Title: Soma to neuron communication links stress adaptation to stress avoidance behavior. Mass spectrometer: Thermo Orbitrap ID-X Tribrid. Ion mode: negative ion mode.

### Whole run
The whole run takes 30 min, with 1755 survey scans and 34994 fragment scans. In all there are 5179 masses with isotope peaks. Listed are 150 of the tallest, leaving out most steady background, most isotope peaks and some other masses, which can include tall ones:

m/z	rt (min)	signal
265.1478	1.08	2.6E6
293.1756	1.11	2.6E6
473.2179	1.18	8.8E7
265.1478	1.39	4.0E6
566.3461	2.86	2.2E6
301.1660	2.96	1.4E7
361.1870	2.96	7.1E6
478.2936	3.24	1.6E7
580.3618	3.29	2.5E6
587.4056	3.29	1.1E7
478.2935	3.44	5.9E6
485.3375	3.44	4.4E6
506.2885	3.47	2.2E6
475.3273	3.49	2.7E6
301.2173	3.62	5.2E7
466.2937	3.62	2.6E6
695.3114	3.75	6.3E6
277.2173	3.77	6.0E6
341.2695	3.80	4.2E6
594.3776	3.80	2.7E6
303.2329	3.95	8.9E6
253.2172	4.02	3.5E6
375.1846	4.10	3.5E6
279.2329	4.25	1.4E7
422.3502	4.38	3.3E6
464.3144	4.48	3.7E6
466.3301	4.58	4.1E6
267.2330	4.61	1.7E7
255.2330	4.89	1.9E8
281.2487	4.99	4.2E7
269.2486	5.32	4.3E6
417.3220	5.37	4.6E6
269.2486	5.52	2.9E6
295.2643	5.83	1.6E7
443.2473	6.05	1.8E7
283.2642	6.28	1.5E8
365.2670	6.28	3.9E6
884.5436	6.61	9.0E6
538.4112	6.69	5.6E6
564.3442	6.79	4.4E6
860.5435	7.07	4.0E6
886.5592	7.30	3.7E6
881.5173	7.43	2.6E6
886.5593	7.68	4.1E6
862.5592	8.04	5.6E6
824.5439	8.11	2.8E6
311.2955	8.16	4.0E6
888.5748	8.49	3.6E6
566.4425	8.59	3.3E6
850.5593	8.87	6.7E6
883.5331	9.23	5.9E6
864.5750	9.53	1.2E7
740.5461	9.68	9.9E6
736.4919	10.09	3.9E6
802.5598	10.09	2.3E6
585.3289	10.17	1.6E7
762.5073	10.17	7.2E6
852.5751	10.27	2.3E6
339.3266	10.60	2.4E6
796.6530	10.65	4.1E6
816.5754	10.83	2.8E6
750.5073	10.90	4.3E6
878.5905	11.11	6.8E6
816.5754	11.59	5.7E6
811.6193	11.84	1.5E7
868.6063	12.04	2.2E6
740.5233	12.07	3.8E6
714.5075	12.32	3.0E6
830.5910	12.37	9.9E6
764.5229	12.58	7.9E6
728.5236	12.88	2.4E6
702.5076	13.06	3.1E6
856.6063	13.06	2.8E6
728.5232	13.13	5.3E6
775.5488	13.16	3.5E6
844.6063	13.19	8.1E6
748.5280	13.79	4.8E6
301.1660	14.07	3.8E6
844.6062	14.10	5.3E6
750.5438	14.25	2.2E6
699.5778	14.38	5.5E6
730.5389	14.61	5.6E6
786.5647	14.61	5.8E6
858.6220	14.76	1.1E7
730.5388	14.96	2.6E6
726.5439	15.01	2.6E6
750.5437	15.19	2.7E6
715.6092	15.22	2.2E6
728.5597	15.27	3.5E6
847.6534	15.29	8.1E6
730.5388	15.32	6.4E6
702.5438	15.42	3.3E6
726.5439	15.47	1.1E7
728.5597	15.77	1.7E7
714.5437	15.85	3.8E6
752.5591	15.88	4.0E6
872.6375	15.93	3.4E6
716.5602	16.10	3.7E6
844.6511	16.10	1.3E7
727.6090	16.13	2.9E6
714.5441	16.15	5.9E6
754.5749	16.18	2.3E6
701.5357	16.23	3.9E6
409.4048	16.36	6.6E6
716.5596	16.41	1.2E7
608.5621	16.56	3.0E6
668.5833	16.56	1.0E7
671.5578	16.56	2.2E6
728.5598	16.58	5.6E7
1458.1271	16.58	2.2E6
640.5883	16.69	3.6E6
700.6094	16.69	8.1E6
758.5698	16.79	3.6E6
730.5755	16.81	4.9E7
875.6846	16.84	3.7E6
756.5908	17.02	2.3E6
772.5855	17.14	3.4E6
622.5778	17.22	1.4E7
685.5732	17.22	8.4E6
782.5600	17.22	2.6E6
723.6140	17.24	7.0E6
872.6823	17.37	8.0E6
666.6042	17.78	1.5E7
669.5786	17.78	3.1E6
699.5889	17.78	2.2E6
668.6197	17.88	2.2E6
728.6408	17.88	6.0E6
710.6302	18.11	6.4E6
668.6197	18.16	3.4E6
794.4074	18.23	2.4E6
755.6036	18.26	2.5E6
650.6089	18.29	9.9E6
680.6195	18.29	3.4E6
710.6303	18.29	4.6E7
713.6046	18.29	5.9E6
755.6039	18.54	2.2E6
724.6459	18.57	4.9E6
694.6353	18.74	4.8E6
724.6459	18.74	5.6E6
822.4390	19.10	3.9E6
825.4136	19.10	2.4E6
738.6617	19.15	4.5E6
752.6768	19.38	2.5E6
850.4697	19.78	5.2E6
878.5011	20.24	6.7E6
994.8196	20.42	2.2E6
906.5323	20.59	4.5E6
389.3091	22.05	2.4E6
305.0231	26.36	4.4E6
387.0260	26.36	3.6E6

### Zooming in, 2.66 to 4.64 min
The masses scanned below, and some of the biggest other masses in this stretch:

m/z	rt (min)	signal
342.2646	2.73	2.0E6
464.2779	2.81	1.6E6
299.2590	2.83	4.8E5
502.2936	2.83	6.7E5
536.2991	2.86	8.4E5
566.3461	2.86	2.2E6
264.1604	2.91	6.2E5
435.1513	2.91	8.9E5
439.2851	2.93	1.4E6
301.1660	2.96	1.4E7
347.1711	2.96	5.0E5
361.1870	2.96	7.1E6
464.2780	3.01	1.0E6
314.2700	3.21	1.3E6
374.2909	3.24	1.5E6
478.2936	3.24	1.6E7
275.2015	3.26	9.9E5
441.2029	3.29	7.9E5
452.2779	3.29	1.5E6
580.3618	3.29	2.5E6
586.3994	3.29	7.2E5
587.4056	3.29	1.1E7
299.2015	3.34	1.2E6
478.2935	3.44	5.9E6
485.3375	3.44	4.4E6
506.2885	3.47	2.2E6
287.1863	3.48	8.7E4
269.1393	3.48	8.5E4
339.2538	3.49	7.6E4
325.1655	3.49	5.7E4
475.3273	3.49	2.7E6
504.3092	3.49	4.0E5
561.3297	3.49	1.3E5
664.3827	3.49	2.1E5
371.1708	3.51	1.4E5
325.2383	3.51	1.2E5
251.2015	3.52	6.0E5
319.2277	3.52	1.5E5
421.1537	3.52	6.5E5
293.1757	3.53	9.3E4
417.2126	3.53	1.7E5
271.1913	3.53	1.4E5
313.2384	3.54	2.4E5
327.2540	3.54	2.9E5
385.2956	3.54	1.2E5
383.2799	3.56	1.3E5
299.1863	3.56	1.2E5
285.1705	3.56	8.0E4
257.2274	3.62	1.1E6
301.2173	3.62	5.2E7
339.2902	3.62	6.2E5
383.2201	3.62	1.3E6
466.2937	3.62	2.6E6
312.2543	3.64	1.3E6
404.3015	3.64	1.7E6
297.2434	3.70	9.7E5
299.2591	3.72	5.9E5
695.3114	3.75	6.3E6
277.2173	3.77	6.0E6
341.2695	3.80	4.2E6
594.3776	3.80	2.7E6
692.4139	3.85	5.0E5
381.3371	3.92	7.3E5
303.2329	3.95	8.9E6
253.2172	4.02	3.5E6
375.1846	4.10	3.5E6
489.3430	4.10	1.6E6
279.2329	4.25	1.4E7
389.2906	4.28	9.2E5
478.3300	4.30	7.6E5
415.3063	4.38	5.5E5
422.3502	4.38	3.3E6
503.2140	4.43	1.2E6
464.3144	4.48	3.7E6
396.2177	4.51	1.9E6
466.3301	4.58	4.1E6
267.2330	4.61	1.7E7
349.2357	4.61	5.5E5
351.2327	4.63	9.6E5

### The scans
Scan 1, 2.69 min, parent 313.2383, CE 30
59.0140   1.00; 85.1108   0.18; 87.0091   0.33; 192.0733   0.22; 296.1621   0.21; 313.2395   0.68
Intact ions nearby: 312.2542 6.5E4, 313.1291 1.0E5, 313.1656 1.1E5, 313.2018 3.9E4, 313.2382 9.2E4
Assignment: The ion is C18H33O4-.
Peak assignments: 313.2395 C18H33O4- precursor; 87.0091 C3H3O3-; 59.0140 C2H3O2-

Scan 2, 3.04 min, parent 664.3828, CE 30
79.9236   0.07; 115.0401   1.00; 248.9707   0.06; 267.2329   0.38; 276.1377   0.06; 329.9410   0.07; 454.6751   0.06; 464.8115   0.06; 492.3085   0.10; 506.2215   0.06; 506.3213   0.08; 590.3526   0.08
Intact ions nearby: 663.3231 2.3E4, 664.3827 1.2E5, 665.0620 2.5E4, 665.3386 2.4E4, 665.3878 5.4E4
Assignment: Probably PC 22:2;O, C30H56NO9P, as [M+CH3COO]-.
Peak assignments: 492.3085 C24H47NO7P-; 276.1377 C12H23NO4P-; 267.2329 C17H31O2-; 115.0401 C5H7O3-

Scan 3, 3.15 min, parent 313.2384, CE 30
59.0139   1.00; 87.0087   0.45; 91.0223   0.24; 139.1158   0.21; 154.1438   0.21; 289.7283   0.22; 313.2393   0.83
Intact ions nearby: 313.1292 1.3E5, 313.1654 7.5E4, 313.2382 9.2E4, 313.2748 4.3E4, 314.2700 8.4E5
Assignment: Ion formula probably C18H33O4-. The spectrum may be mixed.
Peak assignments: 313.2393 C18H33O4- precursor; 87.0087 C3H3O3-; 59.0139 C2H3O2-

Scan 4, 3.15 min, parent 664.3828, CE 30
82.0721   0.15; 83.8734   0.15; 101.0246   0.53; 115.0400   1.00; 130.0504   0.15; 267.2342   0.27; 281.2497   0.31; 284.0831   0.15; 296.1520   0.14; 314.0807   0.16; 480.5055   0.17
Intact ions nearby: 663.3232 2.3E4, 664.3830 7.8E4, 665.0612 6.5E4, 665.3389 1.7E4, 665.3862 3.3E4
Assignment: A weak lead: PC 22:2;O, C30H56NO9P, [M+CH3COO]-. A better scan would help confirm this.
Peak assignments: 314.0807 C13H17NO6P-; 130.0504 C5H8NO3-; 115.0400 C5H7O3-; 101.0246 C4H5O3-

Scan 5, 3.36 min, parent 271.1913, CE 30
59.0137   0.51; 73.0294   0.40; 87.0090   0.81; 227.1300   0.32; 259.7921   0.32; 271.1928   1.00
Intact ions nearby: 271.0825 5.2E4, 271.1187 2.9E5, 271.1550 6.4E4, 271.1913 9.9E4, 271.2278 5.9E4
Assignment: The ion is C15H27O4-.
Peak assignments: 271.1928 C15H27O4- precursor; 87.0090 C3H3O3-; 73.0294 C3H5O2-; 59.0137 C2H3O2-

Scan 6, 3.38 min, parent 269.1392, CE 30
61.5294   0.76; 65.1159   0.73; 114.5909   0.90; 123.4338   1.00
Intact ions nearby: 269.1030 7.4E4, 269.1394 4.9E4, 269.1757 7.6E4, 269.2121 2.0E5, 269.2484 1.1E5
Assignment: Ion formula probably C14H21O5-. A better scan would help confirm this. The spectrum may be mixed.

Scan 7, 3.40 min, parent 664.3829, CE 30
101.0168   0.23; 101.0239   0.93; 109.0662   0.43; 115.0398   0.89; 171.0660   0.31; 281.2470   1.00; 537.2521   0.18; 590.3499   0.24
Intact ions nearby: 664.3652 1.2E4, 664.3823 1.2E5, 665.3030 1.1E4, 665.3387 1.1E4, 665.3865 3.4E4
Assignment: Ion formula probably C32H59NO11P-. A better scan would help confirm this.
Peak assignments: 171.0660 C8H11O4-; 115.0398 C5H7O3-; 109.0662 C7H9O-; 101.0239 C4H5O3-

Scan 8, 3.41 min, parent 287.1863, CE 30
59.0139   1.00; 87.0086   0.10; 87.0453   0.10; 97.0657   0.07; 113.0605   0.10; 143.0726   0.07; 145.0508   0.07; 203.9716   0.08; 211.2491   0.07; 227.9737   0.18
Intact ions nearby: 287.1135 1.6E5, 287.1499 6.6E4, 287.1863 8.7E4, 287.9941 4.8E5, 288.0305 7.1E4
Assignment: Ion formula probably C15H27O5-. A better scan would help confirm this. The spectrum may be mixed.
Peak assignments: 145.0508 C6H9O4-; 113.0605 C6H9O2-; 97.0657 C6H9O-; 87.0453 C4H7O2-; 87.0086 C3H3O3-; 59.0139 C2H3O2-

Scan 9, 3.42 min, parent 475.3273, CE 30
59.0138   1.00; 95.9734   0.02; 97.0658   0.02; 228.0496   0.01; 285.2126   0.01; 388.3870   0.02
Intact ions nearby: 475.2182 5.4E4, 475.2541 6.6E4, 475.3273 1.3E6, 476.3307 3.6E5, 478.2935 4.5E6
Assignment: Ion formula probably C25H47O8-.
Peak assignments: 59.0138 C2H3O2-

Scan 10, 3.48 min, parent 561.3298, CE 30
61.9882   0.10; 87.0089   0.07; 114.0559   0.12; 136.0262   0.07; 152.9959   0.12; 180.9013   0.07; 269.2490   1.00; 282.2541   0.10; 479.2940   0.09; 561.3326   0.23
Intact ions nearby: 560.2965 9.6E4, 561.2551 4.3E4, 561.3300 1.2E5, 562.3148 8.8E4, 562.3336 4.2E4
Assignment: No annotation.

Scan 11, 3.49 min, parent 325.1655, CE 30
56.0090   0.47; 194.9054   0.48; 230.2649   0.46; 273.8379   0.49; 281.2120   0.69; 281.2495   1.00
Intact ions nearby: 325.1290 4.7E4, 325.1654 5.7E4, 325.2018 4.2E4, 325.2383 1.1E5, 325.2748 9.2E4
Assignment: Ion formula probably C17H25O6-. This ion alone may not settle the call. The spectrum may be mixed.

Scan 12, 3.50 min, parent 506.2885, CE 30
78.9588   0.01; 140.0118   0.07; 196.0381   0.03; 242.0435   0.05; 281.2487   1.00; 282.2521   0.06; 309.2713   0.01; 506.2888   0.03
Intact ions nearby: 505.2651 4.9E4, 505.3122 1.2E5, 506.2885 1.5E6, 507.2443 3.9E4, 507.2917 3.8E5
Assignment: Likely formula C24H46NO8P ([M-H]-, ion C24H45NO8P-). Class: Glycerophospholipids.
Possible structures for C24H46NO8P [M-H]- (probability): CCCCCCCCC=CCCCCCCCC(=O)OCC(COP(=O)(O)OCCN)OC=O (in silico) 15%; CCCCCCCCC=CCCCCCCCC(=O)OC(COC=O)COP(=O)(O)OCCN (in silico) 8%; other 77%
Peak assignments: 506.2888 C24H45NO8P- precursor; 281.2487 C18H33O2-; 242.0435 C6H13NO7P-; 140.0118 C2H7NO4P-

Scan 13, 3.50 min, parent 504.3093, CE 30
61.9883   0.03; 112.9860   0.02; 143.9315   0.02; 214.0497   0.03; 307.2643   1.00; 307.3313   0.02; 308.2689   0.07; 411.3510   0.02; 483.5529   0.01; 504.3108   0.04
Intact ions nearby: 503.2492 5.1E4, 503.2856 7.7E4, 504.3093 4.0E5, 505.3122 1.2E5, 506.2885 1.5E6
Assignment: Level 3: LPE 20:2 | C25H48NO7P | [M-H]-. Double-bond position and branching are not determined.
Peak assignments: 504.3108 C25H47NO7P- precursor; 307.2643 C20H35O2-

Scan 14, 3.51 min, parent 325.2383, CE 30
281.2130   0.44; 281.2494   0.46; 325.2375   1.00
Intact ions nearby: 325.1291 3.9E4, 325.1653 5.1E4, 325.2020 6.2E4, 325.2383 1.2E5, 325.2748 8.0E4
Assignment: The ion is C19H33O4-.
Peak assignments: 325.2375 C19H33O4- precursor; 281.2494 C18H33O2-; 281.2130 C17H29O3-

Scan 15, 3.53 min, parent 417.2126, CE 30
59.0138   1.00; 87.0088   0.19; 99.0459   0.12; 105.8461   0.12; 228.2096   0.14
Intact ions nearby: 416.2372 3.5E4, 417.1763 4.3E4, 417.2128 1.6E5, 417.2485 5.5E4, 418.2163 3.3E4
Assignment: The ion is C20H33O9-.
Peak assignments: 99.0459 C5H7O2-; 87.0088 C3H3O3-; 59.0138 C2H3O2-

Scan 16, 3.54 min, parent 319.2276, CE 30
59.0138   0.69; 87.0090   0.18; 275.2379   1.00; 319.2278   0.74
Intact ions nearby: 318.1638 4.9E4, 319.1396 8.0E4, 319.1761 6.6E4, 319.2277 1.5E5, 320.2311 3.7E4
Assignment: Likely formula C20H32O3 ([M-H]-, ion C20H31O3-).
Peak assignments: 319.2278 C20H31O3- precursor; 275.2379 C19H31O-; 87.0090 C3H3O3-; 59.0138 C2H3O2-

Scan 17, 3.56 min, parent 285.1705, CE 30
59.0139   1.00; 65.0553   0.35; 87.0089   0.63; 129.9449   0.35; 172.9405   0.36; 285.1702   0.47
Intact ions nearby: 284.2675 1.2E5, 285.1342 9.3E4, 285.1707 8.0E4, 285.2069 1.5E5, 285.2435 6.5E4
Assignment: The ion is C15H25O5-.
Peak assignments: 285.1702 C15H25O5- precursor; 87.0089 C3H3O3-; 59.0139 C2H3O2-

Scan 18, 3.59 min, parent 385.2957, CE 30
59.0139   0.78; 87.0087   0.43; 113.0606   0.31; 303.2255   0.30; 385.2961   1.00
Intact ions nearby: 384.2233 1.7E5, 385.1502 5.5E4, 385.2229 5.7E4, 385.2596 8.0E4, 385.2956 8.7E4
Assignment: The ion is C22H41O5-. A better scan would help confirm this. The spectrum may be mixed.
Peak assignments: 385.2961 C22H41O5- precursor; 113.0606 C6H9O2-; 87.0087 C3H3O3-; 59.0139 C2H3O2-

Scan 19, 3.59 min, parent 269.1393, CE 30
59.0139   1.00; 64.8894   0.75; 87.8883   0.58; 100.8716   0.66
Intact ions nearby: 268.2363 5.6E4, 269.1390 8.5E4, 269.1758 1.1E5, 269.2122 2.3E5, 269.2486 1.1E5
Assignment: Ion formula probably C14H21O5-. The spectrum may be mixed.

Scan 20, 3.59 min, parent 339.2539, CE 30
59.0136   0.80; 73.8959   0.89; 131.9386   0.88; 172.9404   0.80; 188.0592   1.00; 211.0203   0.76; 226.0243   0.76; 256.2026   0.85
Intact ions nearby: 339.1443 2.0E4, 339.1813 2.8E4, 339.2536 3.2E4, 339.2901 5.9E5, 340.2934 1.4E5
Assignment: Ion formula probably C20H35O4-. The spectrum may be mixed.

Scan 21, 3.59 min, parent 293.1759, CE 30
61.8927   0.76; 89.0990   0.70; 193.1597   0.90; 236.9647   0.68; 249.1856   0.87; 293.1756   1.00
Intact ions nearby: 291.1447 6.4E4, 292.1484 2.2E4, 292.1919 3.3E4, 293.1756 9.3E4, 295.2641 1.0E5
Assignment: Likely formula C17H26O4 ([M-H]-, ion C17H25O4-).

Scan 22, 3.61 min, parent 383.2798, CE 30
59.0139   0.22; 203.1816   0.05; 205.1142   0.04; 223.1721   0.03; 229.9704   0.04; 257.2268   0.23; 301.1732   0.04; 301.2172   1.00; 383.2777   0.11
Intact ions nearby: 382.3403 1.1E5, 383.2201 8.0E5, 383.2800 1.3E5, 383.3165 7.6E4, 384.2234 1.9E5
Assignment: Ion formula probably C22H39O5-. A better scan would help confirm this. The spectrum may be mixed.
Peak assignments: 383.2777 C22H39O5- precursor; 301.2172 C20H29O2-; 257.2268 C19H29-; 59.0139 C2H3O2-

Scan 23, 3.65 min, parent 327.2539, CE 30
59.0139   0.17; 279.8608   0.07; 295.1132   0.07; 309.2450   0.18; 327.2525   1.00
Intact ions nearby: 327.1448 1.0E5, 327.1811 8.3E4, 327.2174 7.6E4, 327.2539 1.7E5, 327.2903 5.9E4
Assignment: The ion is C19H35O4-. The spectrum may be mixed.

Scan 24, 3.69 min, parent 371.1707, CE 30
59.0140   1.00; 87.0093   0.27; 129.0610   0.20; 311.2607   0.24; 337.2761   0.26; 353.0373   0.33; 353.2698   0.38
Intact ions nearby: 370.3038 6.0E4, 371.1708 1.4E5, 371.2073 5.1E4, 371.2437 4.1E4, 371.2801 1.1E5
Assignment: Ion formula probably C18H27O8-. A better scan would help confirm this. The spectrum may be mixed.

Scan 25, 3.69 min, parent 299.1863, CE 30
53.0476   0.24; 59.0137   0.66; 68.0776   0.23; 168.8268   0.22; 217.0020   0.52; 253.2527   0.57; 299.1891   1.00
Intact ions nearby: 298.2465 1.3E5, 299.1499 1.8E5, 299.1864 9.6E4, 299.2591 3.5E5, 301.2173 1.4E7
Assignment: Ion formula probably C16H27O5-. A better scan would help confirm this. The spectrum may be mixed.

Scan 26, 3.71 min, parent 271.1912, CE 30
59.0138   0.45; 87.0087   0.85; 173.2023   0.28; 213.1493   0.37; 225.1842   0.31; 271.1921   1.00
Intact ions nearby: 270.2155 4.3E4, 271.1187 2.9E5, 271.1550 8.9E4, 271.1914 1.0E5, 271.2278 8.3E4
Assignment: The ion is C15H27O4-.
Peak assignments: 271.1921 C15H27O4- precursor; 213.1493 C12H21O3-; 87.0087 C3H3O3-; 59.0138 C2H3O2-

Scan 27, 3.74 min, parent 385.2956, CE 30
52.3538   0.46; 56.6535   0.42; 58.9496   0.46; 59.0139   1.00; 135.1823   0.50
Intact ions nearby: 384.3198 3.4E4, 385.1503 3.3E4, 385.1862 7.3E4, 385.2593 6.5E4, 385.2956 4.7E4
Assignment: The ion is C22H41O5-. A better scan would help confirm this. Much of the strong signal is not assigned to this ion. The spectrum may be mixed.

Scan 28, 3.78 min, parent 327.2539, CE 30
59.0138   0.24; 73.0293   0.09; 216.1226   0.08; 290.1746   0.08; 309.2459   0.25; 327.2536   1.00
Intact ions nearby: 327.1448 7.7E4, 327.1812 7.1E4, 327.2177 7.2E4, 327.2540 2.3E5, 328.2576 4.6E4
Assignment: The ion is C19H35O4-. The spectrum may be mixed.

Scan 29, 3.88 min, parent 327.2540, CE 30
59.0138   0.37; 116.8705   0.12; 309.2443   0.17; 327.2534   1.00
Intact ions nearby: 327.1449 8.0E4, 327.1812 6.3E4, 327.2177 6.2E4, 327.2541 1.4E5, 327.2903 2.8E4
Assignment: The ion is C19H35O4-.
Peak assignments: 327.2534 C19H35O4- precursor; 309.2443 C19H33O3-; 59.0138 C2H3O2-

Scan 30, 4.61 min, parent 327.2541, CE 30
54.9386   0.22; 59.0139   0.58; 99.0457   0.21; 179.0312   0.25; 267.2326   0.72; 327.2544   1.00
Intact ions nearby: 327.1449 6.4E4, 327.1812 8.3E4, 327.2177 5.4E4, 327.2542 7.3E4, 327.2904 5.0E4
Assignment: The ion is C19H35O4-.
Peak assignments: 327.2544 C19H35O4- precursor; 267.2326 C17H31O2-; 99.0457 C5H7O2-; 59.0139 C2H3O2-

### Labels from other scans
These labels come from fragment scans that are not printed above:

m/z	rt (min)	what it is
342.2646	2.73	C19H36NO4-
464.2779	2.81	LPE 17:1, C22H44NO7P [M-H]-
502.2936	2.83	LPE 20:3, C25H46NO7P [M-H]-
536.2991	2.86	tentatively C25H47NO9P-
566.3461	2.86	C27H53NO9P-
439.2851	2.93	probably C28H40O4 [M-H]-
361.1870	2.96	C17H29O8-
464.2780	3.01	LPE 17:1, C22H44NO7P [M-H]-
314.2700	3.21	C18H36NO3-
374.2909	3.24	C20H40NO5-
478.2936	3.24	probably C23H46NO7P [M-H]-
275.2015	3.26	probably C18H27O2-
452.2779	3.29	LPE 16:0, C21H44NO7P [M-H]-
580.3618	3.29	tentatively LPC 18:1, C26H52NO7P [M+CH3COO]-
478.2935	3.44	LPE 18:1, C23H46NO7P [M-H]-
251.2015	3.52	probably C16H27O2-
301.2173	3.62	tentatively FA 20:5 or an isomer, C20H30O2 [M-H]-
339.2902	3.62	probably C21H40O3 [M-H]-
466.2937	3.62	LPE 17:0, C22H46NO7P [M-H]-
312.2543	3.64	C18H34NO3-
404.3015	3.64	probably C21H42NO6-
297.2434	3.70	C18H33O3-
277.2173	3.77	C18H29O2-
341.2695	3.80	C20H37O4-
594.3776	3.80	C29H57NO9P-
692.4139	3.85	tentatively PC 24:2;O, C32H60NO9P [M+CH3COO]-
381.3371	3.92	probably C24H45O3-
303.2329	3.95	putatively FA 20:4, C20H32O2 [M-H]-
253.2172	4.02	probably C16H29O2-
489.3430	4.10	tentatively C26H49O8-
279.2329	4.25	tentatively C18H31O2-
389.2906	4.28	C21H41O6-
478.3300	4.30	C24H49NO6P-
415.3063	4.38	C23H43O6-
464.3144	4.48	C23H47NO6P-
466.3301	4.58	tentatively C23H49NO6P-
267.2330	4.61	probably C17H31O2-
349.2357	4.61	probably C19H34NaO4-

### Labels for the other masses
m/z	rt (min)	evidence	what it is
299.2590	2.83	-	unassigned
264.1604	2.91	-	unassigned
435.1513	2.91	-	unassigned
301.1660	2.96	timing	probably [M-H]- of the molecule that gives 361.1870 (C15H26O6)
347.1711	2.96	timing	probably [M+HCOO]- of the molecule that gives 361.1870 (C15H26O6)
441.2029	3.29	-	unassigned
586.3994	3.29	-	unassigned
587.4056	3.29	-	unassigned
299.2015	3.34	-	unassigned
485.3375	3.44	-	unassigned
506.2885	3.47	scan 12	probably C24H46NO8P [M-H]-
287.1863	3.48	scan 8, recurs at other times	tentatively C15H27O5- (the spectrum may be mixed) (perhaps background, or a peak's tail)
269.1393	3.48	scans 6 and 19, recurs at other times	tentatively C14H21O5- (the spectrum may be mixed) (perhaps background, or a peak's tail)
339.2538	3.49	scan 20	tentatively C20H35O4- (the spectrum may be mixed)
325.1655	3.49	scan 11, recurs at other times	tentatively C17H25O6- (the spectrum may be mixed) (perhaps background, or a peak's tail)
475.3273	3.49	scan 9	tentatively C25H47O8-
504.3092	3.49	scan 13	LPE 20:2, C25H48NO7P [M-H]-
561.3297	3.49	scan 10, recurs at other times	unassigned (perhaps background, or a peak's tail)
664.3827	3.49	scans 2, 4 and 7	likely PC 22:2;O, C30H56NO9P [M+CH3COO]-
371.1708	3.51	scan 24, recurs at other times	tentatively C18H27O8- (the spectrum may be mixed) (perhaps background, or a peak's tail)
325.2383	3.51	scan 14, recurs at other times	C19H33O4- (perhaps background, or a peak's tail)
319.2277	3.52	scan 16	probably C20H32O3 [M-H]-
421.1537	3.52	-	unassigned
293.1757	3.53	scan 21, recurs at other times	probably C17H26O4 [M-H]- (perhaps background, or a peak's tail)
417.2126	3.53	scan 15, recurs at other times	C20H33O9- (perhaps background, or a peak's tail)
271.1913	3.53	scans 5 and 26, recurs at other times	C15H27O4- (perhaps background, or a peak's tail)
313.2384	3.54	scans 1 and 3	C18H33O4-
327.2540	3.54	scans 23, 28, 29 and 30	probably C19H35O4- (the spectrum may be mixed)
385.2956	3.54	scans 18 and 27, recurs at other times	probably C22H41O5- (the spectrum may be mixed) (perhaps background, or a peak's tail)
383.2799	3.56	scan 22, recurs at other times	tentatively C22H39O5- (the spectrum may be mixed) (perhaps background, or a peak's tail)
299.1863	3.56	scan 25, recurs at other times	tentatively C16H27O5- (the spectrum may be mixed) (perhaps background, or a peak's tail)
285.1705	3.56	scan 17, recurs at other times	C15H25O5- (perhaps background, or a peak's tail)
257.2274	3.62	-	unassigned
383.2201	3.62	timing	probably [M-H+CH3COONa]- of the molecule that gives 301.2173 (tentatively FA 20:5 or an isomer)
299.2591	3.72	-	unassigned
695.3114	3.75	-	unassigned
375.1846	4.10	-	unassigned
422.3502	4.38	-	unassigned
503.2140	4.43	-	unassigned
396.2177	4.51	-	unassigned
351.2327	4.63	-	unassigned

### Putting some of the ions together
- At 2.96 min, 3 masses probably come from one molecule, C15H26O6: 361.1870 [M+CH3COO]-, 301.1660 [M-H]- and 347.1711 [M+HCOO]-.
- At 3.62 min, 2 masses probably come from one molecule, tentatively FA 20:5 or an isomer (C20H30O2): 301.2173 [M-H]- and 383.2201 [M-H+CH3COONa]-.